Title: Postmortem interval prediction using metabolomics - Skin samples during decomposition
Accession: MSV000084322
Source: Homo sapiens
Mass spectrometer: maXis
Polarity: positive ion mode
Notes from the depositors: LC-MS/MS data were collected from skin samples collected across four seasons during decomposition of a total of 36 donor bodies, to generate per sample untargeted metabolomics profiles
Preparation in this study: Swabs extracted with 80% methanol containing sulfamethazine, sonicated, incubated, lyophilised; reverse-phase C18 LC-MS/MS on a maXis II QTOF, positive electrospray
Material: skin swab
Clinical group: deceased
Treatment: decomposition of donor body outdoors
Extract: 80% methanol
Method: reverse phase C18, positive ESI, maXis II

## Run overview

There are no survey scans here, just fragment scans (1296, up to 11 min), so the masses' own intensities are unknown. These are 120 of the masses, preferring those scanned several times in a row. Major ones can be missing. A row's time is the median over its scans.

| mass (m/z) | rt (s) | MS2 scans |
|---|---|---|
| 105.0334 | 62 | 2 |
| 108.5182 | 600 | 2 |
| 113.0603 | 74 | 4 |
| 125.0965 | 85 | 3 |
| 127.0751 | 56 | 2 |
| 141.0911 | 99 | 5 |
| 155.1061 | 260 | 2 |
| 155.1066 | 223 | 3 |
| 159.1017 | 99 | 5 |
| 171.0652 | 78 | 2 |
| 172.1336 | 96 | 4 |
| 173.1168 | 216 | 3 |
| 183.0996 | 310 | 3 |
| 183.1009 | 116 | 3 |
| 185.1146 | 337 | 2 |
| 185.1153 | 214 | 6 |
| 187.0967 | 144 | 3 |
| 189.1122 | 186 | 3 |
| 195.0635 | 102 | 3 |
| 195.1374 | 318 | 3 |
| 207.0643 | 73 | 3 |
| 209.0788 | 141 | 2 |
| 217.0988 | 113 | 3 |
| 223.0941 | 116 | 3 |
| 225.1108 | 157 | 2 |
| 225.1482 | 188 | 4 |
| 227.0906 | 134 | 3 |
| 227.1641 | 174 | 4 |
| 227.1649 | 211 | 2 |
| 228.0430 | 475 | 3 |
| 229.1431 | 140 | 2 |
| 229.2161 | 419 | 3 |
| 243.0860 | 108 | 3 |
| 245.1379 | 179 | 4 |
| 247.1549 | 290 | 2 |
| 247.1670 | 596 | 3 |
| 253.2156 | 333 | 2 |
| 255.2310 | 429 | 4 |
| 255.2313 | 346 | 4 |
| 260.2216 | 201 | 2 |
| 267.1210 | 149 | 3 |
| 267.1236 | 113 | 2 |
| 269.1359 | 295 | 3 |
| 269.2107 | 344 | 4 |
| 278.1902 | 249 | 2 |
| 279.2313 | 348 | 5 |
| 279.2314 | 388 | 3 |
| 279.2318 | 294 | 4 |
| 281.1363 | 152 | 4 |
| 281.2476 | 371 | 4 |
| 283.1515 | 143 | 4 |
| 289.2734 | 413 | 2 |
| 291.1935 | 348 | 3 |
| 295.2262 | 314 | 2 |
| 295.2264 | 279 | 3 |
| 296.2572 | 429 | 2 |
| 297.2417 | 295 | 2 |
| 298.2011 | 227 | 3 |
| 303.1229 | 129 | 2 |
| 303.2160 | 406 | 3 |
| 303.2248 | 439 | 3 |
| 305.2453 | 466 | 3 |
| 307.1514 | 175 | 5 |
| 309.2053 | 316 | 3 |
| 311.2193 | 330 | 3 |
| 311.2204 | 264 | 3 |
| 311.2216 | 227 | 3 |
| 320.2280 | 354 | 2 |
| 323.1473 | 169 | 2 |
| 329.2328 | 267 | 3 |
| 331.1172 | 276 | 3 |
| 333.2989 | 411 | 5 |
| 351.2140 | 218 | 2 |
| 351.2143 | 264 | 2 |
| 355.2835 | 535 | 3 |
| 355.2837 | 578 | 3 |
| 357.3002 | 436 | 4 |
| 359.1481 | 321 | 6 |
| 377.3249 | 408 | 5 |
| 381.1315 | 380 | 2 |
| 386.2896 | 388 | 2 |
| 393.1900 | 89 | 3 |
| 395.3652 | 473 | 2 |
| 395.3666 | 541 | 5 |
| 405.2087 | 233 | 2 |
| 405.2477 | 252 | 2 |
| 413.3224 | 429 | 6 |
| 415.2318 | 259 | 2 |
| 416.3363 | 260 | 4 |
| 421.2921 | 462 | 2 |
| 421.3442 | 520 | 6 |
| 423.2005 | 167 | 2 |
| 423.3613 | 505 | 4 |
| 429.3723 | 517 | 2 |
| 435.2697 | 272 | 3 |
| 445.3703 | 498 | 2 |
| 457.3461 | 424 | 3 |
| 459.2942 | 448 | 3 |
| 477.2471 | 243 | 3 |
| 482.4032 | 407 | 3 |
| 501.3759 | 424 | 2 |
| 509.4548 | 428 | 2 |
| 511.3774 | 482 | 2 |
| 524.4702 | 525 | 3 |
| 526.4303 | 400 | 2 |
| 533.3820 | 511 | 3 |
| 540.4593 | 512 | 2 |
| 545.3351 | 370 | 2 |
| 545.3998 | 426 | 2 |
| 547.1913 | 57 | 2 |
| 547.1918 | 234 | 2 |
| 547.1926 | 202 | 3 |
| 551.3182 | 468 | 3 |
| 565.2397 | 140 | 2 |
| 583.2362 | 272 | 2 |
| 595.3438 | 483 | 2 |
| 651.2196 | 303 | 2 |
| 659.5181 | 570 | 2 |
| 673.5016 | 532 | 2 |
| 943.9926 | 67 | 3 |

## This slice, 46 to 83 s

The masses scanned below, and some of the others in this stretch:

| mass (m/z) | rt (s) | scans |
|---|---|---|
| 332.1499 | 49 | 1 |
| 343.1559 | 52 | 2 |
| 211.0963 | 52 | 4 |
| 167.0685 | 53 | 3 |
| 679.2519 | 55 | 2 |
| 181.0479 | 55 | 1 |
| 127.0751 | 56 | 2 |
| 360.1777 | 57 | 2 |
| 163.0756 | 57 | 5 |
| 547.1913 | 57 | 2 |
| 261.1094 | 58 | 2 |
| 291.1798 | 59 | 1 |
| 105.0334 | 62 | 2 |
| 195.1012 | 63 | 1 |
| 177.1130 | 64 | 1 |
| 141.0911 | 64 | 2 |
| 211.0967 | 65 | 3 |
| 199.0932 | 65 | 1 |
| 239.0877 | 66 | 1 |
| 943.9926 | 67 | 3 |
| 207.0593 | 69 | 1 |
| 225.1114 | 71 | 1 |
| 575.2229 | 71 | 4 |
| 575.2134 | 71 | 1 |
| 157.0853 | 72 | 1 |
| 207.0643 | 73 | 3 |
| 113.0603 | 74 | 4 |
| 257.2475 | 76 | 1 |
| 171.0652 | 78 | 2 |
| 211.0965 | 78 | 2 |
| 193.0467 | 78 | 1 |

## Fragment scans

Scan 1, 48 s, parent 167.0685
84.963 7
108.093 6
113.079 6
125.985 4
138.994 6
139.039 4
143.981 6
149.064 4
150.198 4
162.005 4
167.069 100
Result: Best ion formula, uncertain: C5H7N6O+. This scan alone may not settle the call.

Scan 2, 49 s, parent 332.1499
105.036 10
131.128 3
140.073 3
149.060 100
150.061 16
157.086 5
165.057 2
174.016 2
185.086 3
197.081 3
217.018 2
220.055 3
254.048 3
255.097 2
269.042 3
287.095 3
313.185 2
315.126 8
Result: Likely formula C18H18O5 ([M+NH4]+, ion C18H22NO5+). This scan alone may not settle the call.
Candidates for C18H18O5 [M+NH4]+, with the chance of each:
Diethylene glycol dibenzoate, O=C(OCCOCCOC(=O)c1ccccc1)c1ccccc1 (32%)
none of these (68%)

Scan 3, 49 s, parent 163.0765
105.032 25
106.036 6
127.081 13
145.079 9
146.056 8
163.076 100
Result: Best ion formula, uncertain: C10H11O2+. This scan alone may not settle the call.

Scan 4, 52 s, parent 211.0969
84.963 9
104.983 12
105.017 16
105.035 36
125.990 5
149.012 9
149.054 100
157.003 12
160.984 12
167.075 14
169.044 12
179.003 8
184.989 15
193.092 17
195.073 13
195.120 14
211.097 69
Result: Ion formula C11H15O4+; adduct and structure open. This scan alone may not settle the call. Some main peaks are unassigned, so the spectrum may be mixed.

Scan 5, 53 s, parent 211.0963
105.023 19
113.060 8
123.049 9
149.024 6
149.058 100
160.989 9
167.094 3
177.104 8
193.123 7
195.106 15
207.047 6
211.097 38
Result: Peaks explained: 149.058 C9H9O2+, 113.060 C6H9O2+. Best ion formula, uncertain: C11H15O4+.
Candidates for C11H14O4 [M+H]+, with the chance of each:
2-(2-Hydroxyethoxy)ethyl benzoate, O=C(OCCOCCO)c1ccccc1 (27%)
none of these (73%)

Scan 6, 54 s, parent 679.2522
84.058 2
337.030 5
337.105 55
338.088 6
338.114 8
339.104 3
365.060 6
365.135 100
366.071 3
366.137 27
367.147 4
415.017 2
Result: Ranked ion formulas (unconfirmed): C33H43O15+, score 0.13.

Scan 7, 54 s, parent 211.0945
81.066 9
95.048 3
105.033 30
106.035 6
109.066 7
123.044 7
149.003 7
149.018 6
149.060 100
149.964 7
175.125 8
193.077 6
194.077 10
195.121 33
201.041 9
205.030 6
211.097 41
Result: [M+H]+ of C11H14O4, probably 2-(2-Hydroxyethoxy)ethyl benzoate, O=C(OCCOCCO)c1ccccc1. Class: Benzene and substituted derivatives. This scan alone may not settle the call.
Candidates for C11H14O4 [M+H]+, with the chance of each:
2-(2-Hydroxyethoxy)ethyl benzoate, O=C(OCCOCCO)c1ccccc1 (74%)
none of these (26%)

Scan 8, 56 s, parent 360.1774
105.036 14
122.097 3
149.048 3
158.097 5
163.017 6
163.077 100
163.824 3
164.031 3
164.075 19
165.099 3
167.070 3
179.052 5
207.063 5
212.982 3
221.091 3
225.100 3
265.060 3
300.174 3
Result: [M+NH4]+ of C20H22O5; a weak lead is Di(propylene glycol) dibenzoate, CC(COCC(C)OC(=O)c1ccccc1)OC(=O)c1ccccc1 or something close to it.
Candidates for C20H22O5 [M+NH4]+, with the chance of each:
Di(propylene glycol) dibenzoate, CC(COCC(C)OC(=O)c1ccccc1)OC(=O)c1ccccc1 (48%)
none of these (52%)

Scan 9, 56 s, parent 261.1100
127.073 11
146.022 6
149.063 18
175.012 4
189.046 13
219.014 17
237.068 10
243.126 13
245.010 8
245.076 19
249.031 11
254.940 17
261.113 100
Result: Best ion formula, uncertain: C15H17O4+. This scan alone may not settle the call. Some main peaks are unassigned, so the spectrum may be mixed.

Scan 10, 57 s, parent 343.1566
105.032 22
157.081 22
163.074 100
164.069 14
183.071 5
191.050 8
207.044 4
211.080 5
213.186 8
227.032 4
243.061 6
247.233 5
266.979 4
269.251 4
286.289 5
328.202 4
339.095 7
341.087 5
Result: [M+H]+ of C20H22O5, probably Di(propylene glycol) dibenzoate, CC(COCC(C)OC(=O)c1ccccc1)OC(=O)c1ccccc1. This scan alone may not settle the call.
Candidates for C20H22O5 [M+H]+, with the chance of each:
Di(propylene glycol) dibenzoate, CC(COCC(C)OC(=O)c1ccccc1)OC(=O)c1ccccc1 (73%)
none of these (27%)

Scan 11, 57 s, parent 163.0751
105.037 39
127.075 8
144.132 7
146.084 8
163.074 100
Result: Best ion formula, uncertain: C10H11O2+. May be an in-source fragment.

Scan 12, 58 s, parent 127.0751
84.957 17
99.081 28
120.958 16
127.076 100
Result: Likely formula C7H10O2 ([M+H]+, ion C7H11O2+).

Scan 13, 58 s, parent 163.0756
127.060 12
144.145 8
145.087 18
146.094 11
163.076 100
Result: Best ion formula, uncertain: C10H11O2+. This scan alone may not settle the call.

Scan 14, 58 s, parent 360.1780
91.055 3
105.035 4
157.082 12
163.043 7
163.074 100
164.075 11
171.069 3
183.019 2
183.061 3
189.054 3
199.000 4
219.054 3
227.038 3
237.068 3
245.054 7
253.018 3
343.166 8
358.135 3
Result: Fragment formulas: 163.074 C10H11O2+, 105.035 C7H5O+. [M+NH4]+ of C20H22O5; a weak lead is Di(propylene glycol) dibenzoate, CC(COCC(C)OC(=O)c1ccccc1)OC(=O)c1ccccc1 or something close to it.
Candidates for C20H22O5 [M+NH4]+, with the chance of each:
Di(propylene glycol) dibenzoate, CC(COCC(C)OC(=O)c1ccccc1)OC(=O)c1ccccc1 (13%)
3-(3-benzoyloxypropoxy)propyl benzoate, O=C(OCCCOCCCOC(=O)c1ccccc1)c1ccccc1 (10%)
2-(2-benzoyloxypropoxy)propyl benzoate, CC(COC(=O)c1ccccc1)OCC(C)OC(=O)c1ccccc1 (8%)
2-(1-benzoyloxypropan-2-yloxy)propyl benzoate, CC(COC(=O)c1ccccc1)OC(C)COC(=O)c1ccccc1 (7%)
none of these (62%)

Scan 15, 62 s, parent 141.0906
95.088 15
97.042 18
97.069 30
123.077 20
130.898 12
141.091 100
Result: Likely formula C8H12O2 ([M+H]+, ion C8H13O2+).

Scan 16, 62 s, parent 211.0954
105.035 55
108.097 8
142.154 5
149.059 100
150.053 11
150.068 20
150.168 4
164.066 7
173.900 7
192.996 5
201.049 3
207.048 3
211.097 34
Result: [M+H]+ of C11H14O4, probably 2-(2-Hydroxyethoxy)ethyl benzoate, O=C(OCCOCCO)c1ccccc1. Class: Benzene and substituted derivatives.
Candidates for C11H14O4 [M+H]+, with the chance of each:
2-(2-Hydroxyethoxy)ethyl benzoate, O=C(OCCOCCO)c1ccccc1 (74%)
none of these (26%)

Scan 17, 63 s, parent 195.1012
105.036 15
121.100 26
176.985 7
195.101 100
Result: Best ion formula, uncertain: C11H15O3+.
Candidates for C11H14O3 [M+H]+, with the chance of each:
formyl bicyclo[3.2.2]non-8-ene-6-carboxylate, O=COC(=O)C1CC2C=CC1CCC2 (15%)
2,6-dimethyl-4-oxatricyclo[5.2.1.02,6]decane-3,5-dione, CC12C(=O)OC(=O)C1(C)C1CCC2C1 (4%)
4-oxatricyclo[5.3.2.02,6]dodecane-3,5-dione, O=C1OC(=O)C2C3CCCC(CC3)C12 (4%)
none of these (77%)

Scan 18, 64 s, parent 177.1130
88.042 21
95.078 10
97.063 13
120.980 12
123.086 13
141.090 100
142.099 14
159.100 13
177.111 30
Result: Likely formula C8H16O4 ([M+H]+, ion C8H17O4+). This scan alone may not settle the call.

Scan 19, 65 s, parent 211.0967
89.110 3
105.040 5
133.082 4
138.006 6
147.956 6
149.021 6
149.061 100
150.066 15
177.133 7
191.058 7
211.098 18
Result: [M+H]+ of C11H14O4, probably 2-(2-Hydroxyethoxy)ethyl benzoate, O=C(OCCOCCO)c1ccccc1. Class: Benzene and substituted derivatives. This scan alone may not settle the call.
Candidates for C11H14O4 [M+H]+, with the chance of each:
2-(2-Hydroxyethoxy)ethyl benzoate, O=C(OCCOCCO)c1ccccc1 (74%)
none of these (26%)

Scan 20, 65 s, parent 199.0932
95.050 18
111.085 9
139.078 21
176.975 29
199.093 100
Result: Best ion formula, uncertain: C8H16NaO4+. Another ion of the same compound would help confirm this.

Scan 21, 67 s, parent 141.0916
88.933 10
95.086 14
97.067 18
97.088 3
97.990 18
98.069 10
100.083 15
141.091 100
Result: Best ion formula, uncertain: C8H13O2+. This scan alone may not settle the call.

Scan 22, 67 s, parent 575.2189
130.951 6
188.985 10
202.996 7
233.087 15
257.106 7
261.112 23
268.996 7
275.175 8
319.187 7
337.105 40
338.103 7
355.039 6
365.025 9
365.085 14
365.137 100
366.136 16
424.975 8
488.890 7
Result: Likely formula C31H36O9 ([M+Na]+, ion C31H36NaO9+). This scan alone may not settle the call.

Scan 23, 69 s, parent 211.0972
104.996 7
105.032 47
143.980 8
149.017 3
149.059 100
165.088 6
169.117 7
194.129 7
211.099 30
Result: [M+H]+ of C11H14O4, probably 2-(2-Hydroxyethoxy)ethyl benzoate, O=C(OCCOCCO)c1ccccc1. Class: Benzene and substituted derivatives. This scan alone may not settle the call.
Candidates for C11H14O4 [M+H]+, with the chance of each:
2-(2-Hydroxyethoxy)ethyl benzoate, O=C(OCCOCCO)c1ccccc1 (77%)
none of these (23%)

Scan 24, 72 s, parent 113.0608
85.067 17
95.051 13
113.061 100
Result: Ion formula C6H9O2+; adduct and structure open. This scan alone may not settle the call.

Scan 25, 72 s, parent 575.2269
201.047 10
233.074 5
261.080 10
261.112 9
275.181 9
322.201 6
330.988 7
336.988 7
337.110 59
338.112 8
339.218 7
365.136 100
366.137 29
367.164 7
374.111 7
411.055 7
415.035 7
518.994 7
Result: Likely formula C31H36O9 ([M+Na]+, ion C31H36NaO9+). This scan alone may not settle the call.

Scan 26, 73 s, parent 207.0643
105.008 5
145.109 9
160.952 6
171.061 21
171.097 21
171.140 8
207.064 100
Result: Best ion formula, uncertain: C9H12NaO4+. This scan alone may not settle the call.

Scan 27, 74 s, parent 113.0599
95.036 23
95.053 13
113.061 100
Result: Ion formula C6H9O2+; adduct and structure open. This scan alone may not settle the call.

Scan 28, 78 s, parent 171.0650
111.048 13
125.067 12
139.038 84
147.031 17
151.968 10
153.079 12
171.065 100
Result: Likely formula C8H10O4 ([M+H]+, ion C8H11O4+).
Candidates for C8H10O4 [M+H]+, with the chance of each:
COc1cc(O)cc(OC)c1O (20%)
Musaolide F, COCC1=C(C(C)=O)COC1=O (4%)
none of these (76%)

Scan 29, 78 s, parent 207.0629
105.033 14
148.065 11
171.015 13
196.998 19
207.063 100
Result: Best ion formula, uncertain: C9H12NaO4+. This scan alone may not settle the call.

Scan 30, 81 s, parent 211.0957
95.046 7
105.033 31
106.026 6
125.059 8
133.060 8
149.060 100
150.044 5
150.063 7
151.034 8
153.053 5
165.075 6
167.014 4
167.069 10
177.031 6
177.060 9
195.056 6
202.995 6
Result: Assigned product ions: 167.069 C9H11O3+, 149.060 C9H9O2+, 125.059 C7H9O2+, 105.033 C7H5O+. Likely formula C11H14O4 ([M+H]+, ion C11H15O4+).
Candidates for C11H14O4 [M+H]+, with the chance of each:
2-(2-Hydroxyethoxy)ethyl benzoate, O=C(OCCOCCO)c1ccccc1 (46%)
none of these (54%)

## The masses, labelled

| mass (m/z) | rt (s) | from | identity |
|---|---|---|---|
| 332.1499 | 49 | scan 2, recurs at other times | probably C18H18O5 [M+NH4]+ (perhaps background, or a peak's tail) |
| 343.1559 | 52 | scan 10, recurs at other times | likely Di(propylene glycol) dibenzoate, C20H22O5 [M+H]+, usually a lab contaminant (perhaps background, or a peak's tail) |
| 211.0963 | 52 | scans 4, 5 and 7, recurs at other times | likely 2-(2-Hydroxyethoxy)ethyl benzoate, C11H14O4 [M+H]+, usually a lab contaminant (perhaps background, or a peak's tail) |
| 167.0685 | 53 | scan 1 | tentatively C5H7N6O+ |
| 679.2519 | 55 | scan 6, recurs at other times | no label (perhaps background, or a peak's tail) |
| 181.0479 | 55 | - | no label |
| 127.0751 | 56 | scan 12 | probably C7H10O2 [M+H]+ |
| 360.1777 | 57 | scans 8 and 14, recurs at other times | tentatively Di(propylene glycol) dibenzoate or an isomer, C20H22O5 [M+NH4]+, usually a lab contaminant (perhaps background, or a peak's tail) |
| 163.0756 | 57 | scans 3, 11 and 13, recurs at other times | tentatively C10H11O2+ (perhaps background, or a peak's tail) |
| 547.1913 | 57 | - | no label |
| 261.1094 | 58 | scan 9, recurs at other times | tentatively C15H17O4+ (the spectrum may be mixed) (perhaps background, or a peak's tail) |
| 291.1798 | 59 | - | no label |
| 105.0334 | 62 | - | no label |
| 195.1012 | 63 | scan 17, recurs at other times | tentatively C11H15O3+ (perhaps background, or a peak's tail) |
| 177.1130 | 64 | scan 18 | probably C8H16O4 [M+H]+ |
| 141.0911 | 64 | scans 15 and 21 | probably C8H12O2 [M+H]+ |
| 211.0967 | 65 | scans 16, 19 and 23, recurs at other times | likely 2-(2-Hydroxyethoxy)ethyl benzoate, C11H14O4 [M+H]+, usually a lab contaminant (perhaps background, or a peak's tail) |
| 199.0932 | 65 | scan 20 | tentatively C8H16NaO4+ |
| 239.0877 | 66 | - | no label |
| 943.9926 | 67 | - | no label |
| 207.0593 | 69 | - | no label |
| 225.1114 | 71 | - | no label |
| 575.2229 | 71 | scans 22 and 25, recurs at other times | probably C31H36O9 [M+Na]+ (perhaps background, or a peak's tail) |
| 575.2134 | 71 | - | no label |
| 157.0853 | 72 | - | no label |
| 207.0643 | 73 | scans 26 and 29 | tentatively C9H12NaO4+ |
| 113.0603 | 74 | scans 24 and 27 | probably C6H9O2+ |
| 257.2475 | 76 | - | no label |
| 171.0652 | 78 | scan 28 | probably C8H10O4 [M+H]+ |
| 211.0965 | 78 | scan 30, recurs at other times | probably C11H14O4 [M+H]+ (perhaps background, or a peak's tail) |
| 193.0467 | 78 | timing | probably [M+Na]+ of the molecule that gives 171.0652 (C8H10O4) |

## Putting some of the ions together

- At 78 s, 2 masses probably come from one molecule, C8H10O4: 171.0652 [M+H]+ and 193.0467 [M+Na]+.